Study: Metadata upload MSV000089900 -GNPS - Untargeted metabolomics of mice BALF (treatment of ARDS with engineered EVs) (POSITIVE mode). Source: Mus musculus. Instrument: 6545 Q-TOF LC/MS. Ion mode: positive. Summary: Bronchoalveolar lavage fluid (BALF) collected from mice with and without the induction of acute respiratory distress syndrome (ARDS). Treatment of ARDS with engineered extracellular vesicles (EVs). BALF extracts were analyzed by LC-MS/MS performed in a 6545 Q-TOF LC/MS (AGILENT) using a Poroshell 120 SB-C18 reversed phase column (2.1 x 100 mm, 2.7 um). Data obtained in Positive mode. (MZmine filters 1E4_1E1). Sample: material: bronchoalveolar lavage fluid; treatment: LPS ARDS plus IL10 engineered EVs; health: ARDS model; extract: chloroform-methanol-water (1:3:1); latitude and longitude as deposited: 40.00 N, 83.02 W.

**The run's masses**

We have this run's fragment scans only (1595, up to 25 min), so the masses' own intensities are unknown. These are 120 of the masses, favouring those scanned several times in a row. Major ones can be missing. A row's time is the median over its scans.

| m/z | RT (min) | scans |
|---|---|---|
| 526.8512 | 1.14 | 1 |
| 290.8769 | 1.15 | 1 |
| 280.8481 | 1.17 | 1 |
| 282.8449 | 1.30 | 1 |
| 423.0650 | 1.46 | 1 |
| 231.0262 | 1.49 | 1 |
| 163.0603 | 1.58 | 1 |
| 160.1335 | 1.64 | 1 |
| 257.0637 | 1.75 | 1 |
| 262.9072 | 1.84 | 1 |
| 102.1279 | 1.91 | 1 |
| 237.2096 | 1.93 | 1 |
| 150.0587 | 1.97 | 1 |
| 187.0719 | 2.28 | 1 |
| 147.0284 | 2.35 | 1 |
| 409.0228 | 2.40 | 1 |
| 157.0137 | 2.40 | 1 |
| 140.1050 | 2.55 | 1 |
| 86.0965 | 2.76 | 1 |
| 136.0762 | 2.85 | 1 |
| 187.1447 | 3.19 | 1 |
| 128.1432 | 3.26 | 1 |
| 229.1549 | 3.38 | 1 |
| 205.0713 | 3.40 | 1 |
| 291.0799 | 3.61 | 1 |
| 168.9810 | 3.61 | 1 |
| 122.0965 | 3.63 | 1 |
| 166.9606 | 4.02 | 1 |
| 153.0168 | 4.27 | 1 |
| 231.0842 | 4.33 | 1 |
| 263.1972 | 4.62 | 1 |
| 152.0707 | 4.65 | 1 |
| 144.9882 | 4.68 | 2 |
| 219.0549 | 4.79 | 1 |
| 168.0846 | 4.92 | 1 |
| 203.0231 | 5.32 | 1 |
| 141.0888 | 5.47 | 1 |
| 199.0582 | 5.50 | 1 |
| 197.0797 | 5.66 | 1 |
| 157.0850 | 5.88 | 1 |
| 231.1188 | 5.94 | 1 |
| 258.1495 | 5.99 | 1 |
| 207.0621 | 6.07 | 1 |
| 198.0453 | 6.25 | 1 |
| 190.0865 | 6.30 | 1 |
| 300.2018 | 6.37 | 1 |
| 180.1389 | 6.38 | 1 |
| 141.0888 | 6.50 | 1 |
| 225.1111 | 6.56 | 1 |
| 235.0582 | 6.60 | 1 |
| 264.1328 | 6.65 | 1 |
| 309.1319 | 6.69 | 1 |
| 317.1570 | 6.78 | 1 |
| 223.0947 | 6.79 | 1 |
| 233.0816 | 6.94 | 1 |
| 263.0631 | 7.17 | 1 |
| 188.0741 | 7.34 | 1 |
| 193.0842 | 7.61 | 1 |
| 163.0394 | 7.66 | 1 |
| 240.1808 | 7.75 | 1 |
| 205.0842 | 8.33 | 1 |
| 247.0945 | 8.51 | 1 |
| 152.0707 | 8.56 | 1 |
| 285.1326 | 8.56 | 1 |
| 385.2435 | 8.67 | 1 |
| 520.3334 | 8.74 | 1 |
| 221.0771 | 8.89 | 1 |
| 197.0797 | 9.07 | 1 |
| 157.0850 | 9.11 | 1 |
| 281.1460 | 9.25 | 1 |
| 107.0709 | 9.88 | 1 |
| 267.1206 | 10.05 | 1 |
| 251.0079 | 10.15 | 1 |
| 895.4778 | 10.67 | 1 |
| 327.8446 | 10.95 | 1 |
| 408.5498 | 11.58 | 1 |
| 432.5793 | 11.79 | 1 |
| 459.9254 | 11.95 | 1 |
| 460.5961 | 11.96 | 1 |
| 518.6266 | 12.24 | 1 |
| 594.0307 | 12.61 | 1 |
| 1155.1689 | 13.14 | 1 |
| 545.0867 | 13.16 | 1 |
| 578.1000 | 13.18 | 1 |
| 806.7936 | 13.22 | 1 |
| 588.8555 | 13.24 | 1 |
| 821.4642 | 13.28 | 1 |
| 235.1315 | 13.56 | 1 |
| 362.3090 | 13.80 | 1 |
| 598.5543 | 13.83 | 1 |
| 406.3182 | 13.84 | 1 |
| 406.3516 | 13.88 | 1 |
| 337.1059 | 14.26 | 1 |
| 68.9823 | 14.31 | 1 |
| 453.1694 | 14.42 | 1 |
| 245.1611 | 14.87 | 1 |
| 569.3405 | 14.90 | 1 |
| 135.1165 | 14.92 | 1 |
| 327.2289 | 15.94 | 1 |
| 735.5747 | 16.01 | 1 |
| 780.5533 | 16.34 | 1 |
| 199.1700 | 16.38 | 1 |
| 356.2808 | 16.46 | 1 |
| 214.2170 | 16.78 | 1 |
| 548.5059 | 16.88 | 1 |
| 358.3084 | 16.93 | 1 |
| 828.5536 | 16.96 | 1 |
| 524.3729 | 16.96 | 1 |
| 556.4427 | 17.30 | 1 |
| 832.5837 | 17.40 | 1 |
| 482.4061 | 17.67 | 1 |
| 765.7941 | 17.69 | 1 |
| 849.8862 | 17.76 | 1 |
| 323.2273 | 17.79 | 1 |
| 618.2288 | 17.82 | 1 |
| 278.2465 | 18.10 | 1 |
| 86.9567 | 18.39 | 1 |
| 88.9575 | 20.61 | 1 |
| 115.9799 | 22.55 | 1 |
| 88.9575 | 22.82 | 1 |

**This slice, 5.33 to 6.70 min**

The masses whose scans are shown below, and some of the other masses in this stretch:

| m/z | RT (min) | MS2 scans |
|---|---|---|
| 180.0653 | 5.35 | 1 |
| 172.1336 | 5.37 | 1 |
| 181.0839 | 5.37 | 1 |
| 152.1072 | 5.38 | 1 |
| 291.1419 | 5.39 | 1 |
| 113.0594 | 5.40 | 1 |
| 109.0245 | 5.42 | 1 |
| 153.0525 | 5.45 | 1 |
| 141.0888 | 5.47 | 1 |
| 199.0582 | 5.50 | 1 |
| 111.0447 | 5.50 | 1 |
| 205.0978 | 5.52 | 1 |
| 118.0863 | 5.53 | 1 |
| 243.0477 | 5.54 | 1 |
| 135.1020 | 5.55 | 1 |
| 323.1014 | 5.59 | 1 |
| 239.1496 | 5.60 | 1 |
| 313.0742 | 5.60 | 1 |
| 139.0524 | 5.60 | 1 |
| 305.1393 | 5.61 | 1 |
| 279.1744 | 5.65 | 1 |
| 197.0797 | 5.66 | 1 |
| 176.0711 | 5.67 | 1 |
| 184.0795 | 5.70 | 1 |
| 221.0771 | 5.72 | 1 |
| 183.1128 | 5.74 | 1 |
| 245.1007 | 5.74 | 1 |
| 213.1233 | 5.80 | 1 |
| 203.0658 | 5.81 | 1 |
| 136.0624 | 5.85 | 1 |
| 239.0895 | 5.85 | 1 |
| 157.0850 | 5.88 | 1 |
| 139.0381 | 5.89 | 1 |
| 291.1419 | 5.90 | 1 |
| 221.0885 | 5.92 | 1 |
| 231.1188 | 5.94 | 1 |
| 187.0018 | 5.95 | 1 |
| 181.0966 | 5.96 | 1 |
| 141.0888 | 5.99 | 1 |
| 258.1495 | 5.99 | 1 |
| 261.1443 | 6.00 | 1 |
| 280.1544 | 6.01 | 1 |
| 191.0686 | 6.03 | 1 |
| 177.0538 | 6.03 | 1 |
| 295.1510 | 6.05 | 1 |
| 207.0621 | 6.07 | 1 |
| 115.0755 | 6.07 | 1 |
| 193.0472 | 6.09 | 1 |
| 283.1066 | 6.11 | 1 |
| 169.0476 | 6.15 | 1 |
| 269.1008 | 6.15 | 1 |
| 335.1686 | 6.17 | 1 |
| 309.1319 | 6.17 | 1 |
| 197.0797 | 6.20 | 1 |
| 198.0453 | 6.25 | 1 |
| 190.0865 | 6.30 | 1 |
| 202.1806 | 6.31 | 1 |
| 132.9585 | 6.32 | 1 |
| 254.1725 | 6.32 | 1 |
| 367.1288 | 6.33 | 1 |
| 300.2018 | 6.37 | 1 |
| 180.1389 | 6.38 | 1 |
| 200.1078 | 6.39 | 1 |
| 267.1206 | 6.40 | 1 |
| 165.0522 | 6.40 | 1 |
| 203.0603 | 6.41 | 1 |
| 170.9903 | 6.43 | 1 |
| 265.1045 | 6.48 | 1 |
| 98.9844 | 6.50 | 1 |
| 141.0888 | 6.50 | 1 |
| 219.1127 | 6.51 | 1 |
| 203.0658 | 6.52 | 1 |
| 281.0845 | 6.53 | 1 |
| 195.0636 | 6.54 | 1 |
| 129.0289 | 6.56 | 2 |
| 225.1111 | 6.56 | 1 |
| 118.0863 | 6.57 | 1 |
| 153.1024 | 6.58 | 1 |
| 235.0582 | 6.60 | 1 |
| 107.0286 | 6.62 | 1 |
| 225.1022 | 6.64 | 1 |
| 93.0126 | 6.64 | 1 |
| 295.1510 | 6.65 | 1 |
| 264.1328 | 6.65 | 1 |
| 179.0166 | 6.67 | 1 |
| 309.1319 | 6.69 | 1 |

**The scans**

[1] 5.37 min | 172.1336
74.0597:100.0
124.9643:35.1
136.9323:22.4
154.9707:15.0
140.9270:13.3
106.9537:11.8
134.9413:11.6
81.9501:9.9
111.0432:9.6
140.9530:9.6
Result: Likely formula C9H17NO2 ([M+H]+, ion C9H18NO2+). Some main peaks are unassigned, so the spectrum may be mixed.

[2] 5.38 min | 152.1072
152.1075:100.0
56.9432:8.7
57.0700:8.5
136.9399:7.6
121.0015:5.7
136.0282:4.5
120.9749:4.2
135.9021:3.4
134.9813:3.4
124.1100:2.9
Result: Tentative composition C9H14NO+.

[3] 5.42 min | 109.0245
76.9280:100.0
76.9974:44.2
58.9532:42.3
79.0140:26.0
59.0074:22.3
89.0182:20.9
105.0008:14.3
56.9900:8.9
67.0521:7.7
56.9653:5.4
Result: Precursor loses HF to 89.0182, CH2O to 79.0140, CH4O to 76.9974.

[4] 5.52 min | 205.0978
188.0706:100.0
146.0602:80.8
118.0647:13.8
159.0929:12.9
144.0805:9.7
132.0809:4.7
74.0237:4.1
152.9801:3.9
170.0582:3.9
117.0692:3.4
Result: Putatively Tryptophan (C11H12N2O2, [M+H]+): c1cccc2c(CC(N)C(=O)O)c[nH]c12 Ambiguous: O=C(O)CNCc1c[nH]c2ccccc12 fits too. Belongs to Organoheterocyclic compounds > Indoles and derivatives.

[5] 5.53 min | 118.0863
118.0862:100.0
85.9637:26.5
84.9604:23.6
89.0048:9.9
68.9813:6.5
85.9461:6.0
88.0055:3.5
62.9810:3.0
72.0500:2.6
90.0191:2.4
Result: Tentative composition C5H12NO2+.

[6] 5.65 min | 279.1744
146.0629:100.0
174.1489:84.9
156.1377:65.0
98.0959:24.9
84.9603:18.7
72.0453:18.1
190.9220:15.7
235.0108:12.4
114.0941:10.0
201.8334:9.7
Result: Tentative formulas, best first: C12H27N2O3S+ 0.23.

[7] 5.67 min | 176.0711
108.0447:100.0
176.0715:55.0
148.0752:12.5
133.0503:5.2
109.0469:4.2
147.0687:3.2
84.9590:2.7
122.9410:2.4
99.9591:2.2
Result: Likely formula C10H9NO2 ([M+H]+, ion C10H10NO2+). (p = 0.94).
Candidates for C10H9NO2 [M+H]+, with the chance of each:
0.17 Oc1ccc(Cc2ccco2)nc1 (in silico)
0.83 none of these

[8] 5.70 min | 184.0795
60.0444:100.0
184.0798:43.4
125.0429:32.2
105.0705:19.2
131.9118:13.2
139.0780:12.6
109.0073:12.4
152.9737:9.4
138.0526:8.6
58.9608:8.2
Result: Likely formula C9H13NOS ([M+H]+, ion C9H14NOS+). (p = 0.89).
Candidates for C9H13NOS [M+H]+, with the chance of each:
0.13 Ulotaront, CNCC1OCCc2ccsc21
0.05 Cc1cc2c(s1)CC(CO)NC2
0.05 N-[2-(4H-thiopyran-2-yl)ethyl]acetamide, CC(=O)NCCC1=CCC=CS1
0.77 none of these

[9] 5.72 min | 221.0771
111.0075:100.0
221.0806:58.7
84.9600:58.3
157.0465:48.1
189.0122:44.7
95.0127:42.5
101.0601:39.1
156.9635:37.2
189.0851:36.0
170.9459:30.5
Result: No confident match or formula.

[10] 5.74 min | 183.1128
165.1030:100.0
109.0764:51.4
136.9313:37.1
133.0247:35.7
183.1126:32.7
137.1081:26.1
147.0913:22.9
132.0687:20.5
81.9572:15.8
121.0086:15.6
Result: Likely formula C9H14N2O2 ([M+H]+, ion C9H15N2O2+). (p = 0.87)

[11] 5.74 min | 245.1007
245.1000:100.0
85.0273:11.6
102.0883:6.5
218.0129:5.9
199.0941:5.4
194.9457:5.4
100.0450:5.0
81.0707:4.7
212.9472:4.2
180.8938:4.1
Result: Tentative composition C9H18NaO6+. This ion alone may not settle the call.

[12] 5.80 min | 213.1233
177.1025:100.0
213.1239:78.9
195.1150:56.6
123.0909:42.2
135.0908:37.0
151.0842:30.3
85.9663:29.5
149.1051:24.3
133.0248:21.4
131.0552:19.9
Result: Likely formula C10H16N2O3 ([M+H]+, ion C10H17N2O3+).

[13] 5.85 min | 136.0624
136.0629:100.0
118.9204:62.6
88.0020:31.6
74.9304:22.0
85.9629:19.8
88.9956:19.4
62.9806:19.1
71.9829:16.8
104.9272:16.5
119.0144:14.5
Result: Tentative composition C5H6N5+. Some main peaks are unassigned, so the spectrum may be mixed.

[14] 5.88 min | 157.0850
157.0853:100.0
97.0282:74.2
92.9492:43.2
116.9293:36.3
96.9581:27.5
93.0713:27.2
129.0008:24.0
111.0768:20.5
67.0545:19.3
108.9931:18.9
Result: Unknown.

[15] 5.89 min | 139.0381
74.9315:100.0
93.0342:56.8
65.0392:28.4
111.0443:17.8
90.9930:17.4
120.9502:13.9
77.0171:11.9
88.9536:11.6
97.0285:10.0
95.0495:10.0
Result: Unknown.

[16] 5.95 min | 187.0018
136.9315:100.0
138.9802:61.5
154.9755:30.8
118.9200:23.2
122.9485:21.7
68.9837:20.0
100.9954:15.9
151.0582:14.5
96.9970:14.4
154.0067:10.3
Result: Likely inorganic or metal-containing ion. A better scan would help confirm this. (p = 0.78)

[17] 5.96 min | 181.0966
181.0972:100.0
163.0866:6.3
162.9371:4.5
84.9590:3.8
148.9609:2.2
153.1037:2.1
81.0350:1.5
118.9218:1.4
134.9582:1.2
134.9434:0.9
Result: Precursor loses H2O to 163.0866.

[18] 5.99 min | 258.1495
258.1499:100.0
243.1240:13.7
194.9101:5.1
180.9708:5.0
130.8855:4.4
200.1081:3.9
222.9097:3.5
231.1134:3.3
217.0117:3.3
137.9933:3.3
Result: Tentative composition C16H20NO2+.

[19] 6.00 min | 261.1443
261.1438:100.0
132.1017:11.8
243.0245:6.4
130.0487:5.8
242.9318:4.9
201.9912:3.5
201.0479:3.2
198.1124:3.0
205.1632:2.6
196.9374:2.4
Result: Likely formula C11H20N2O5 ([M+H]+, ion C11H21N2O5+).

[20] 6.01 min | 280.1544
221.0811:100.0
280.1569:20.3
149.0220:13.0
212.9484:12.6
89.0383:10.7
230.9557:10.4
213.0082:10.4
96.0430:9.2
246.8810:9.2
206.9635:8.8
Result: Tentative composition C15H22NO4+. (p = 0.71)

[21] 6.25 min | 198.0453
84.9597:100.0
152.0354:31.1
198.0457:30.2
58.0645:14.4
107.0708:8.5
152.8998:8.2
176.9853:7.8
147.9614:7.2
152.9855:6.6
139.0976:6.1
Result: Unknown.

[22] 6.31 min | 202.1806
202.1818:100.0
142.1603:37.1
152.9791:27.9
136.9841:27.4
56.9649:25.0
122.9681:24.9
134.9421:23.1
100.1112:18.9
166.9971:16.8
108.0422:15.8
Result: The ion is C11H24NO2+.

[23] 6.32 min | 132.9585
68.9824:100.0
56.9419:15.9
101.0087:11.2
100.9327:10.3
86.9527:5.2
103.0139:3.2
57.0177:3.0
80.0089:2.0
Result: Likely inorganic or metal-containing ion. (p = 0.80)

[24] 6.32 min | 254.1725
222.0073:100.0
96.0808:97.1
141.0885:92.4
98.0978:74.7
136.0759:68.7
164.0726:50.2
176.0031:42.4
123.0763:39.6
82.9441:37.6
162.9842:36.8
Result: Unassigned.

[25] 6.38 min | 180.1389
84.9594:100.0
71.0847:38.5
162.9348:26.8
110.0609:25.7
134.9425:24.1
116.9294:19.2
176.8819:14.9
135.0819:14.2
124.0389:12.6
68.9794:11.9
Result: Tentative composition C11H18NO+. Some main peaks are unassigned, so the spectrum may be mixed.

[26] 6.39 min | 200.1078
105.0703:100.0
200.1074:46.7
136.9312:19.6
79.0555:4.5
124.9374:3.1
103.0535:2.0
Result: Tentative composition C13H14NO+. The call may need more than this one scan. (p = 0.83)

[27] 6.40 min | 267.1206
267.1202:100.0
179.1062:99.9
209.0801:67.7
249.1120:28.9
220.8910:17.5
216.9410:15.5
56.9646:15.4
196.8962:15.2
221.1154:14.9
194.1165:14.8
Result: Tentative composition C12H20NaO5+.

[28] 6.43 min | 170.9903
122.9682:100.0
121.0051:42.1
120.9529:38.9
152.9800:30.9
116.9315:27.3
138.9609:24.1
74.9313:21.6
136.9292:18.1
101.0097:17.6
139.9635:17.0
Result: Likely inorganic or metal-containing ion. (p = 0.80)

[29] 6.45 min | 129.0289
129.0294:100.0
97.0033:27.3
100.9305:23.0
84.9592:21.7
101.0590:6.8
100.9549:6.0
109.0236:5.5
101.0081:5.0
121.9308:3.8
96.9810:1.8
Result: Likely inorganic or metal-containing ion. (p = 0.80)

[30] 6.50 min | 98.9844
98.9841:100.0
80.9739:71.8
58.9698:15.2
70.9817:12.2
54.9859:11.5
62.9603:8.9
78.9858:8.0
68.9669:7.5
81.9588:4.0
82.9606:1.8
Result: Likely inorganic or metal-containing ion. (p = 0.80)

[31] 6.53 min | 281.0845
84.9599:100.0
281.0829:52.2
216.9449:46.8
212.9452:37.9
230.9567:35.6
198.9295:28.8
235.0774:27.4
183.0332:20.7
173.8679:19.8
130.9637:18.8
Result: Precursor loses CH2O2 to 235.0774.

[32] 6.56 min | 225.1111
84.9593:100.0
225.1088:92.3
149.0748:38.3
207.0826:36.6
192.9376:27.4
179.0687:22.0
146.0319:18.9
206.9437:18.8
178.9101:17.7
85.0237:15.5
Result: Precursor loses C2H6O to 179.0687.

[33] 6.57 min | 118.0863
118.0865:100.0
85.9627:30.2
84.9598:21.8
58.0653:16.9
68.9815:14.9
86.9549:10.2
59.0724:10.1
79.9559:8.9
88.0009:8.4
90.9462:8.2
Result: Tentative composition C5H12NO2+.

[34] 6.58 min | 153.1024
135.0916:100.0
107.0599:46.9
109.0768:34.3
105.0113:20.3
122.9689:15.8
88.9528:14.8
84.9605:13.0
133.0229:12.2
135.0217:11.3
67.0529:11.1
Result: Likely formula C8H12N2O ([M+H]+, ion C8H13N2O+). (p = 0.81)

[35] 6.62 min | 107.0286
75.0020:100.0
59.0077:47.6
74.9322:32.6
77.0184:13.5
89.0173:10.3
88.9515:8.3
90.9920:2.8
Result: Precursor loses H2O to 89.0173, CH2O to 77.0184, CH4O to 75.0020.

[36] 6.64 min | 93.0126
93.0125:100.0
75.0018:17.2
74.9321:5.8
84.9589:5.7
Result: Likely formula CH4N2OS ([M+H]+, ion CH5N2OS+). A better scan would help confirm this. (p = 0.76).
Candidates for CH4N2OS [M+H]+, with the chance of each:
0.09 hydroxythiourea, NC(=S)NO
0.06 diazenyl-methyl-oxidosulfanium, C[S+]([O-])N=N
0.03 hydroxy (1E)-N-aminomethanimidothioate, NN=CSO
0.03 hydroxy carbamimidothioate, N=C(N)SO
0.79 none of these

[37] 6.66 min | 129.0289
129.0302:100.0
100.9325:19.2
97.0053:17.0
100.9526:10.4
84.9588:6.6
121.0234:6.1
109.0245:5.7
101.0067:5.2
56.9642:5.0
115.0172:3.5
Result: Likely inorganic or metal-containing ion. A better scan would help confirm this. (p = 0.71)

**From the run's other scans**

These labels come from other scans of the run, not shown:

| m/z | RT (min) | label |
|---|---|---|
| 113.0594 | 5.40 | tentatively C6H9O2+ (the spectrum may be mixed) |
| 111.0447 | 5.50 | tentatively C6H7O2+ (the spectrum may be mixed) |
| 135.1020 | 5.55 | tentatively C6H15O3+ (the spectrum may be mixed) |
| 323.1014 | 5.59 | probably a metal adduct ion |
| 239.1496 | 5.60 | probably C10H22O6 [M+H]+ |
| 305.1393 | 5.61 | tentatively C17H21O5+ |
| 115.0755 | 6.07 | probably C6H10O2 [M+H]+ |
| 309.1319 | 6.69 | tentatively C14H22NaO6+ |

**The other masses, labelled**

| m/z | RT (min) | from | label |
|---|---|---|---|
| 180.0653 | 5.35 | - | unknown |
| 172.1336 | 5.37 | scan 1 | probably C9H17NO2 [M+H]+ (the spectrum may be mixed) |
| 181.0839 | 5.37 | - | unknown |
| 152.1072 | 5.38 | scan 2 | tentatively C9H14NO+ |
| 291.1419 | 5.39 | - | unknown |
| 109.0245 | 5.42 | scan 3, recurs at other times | unknown (perhaps background, or a peak's tail) |
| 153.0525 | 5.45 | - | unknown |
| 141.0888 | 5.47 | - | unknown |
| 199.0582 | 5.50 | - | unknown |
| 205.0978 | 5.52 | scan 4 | putatively Tryptophan or an isomer, C11H12N2O2 [M+H]+ |
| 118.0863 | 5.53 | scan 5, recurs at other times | tentatively C5H12NO2+ (perhaps background, or a peak's tail) |
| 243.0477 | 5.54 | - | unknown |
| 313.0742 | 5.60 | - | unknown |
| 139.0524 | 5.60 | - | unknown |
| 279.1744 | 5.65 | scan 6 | unknown |
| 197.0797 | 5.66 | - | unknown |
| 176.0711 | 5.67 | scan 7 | probably C10H9NO2 [M+H]+ |
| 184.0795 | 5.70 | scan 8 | probably C9H13NOS [M+H]+ |
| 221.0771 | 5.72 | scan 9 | unknown |
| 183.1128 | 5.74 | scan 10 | probably C9H14N2O2 [M+H]+ |
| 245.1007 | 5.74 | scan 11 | tentatively C9H18NaO6+ |
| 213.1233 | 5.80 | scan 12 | probably C10H16N2O3 [M+H]+ |
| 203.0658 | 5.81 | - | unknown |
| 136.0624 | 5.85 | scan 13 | tentatively C5H6N5+ (the spectrum may be mixed) |
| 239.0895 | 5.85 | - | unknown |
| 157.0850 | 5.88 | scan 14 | unknown |
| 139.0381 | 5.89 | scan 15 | unknown |
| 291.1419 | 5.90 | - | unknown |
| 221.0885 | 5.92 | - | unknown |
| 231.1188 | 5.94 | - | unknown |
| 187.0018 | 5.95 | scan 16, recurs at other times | probably an inorganic or metal-containing ion (perhaps background, or a peak's tail) |
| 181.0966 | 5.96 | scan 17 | unknown |
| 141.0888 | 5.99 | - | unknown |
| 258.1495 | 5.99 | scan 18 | tentatively C16H20NO2+ |
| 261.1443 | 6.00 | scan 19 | probably C11H20N2O5 [M+H]+ |
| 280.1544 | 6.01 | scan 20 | tentatively C15H22NO4+ |
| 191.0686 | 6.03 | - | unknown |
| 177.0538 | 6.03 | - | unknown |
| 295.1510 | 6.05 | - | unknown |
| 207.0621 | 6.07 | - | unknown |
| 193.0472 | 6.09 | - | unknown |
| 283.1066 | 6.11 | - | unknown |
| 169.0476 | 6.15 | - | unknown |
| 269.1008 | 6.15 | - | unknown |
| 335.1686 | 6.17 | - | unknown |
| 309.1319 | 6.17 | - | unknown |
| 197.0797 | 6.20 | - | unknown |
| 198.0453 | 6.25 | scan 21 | unknown |
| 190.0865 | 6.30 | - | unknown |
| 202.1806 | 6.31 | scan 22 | probably C11H24NO2+ |
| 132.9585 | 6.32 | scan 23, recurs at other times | probably an inorganic or metal-containing ion (perhaps background, or a peak's tail) |
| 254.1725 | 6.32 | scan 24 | unknown |
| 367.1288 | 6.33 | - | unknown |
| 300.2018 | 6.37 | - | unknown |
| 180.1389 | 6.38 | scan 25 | tentatively C11H18NO+ (the spectrum may be mixed) |
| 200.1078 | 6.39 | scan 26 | tentatively C13H14NO+ |
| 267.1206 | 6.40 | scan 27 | tentatively C12H20NaO5+ |
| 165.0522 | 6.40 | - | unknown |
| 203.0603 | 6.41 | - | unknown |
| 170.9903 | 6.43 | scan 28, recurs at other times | probably an inorganic or metal-containing ion (perhaps background, or a peak's tail) |
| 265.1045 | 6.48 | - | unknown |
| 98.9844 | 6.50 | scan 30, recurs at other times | probably an inorganic or metal-containing ion (perhaps background, or a peak's tail) |
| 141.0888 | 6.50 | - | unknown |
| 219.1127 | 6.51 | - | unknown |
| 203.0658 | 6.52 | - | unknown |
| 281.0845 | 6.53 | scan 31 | unknown |
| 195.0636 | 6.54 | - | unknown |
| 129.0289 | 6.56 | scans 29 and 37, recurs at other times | probably an inorganic or metal-containing ion (perhaps background, or a peak's tail) |
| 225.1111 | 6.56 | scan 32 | unknown |
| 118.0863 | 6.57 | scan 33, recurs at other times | tentatively C5H12NO2+ (perhaps background, or a peak's tail) |
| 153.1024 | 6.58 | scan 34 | probably C8H12N2O [M+H]+ |
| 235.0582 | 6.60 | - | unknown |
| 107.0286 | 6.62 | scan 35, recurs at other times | unknown (perhaps background, or a peak's tail) |
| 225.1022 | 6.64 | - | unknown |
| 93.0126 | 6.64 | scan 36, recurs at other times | probably CH4N2OS [M+H]+ (perhaps background, or a peak's tail) |
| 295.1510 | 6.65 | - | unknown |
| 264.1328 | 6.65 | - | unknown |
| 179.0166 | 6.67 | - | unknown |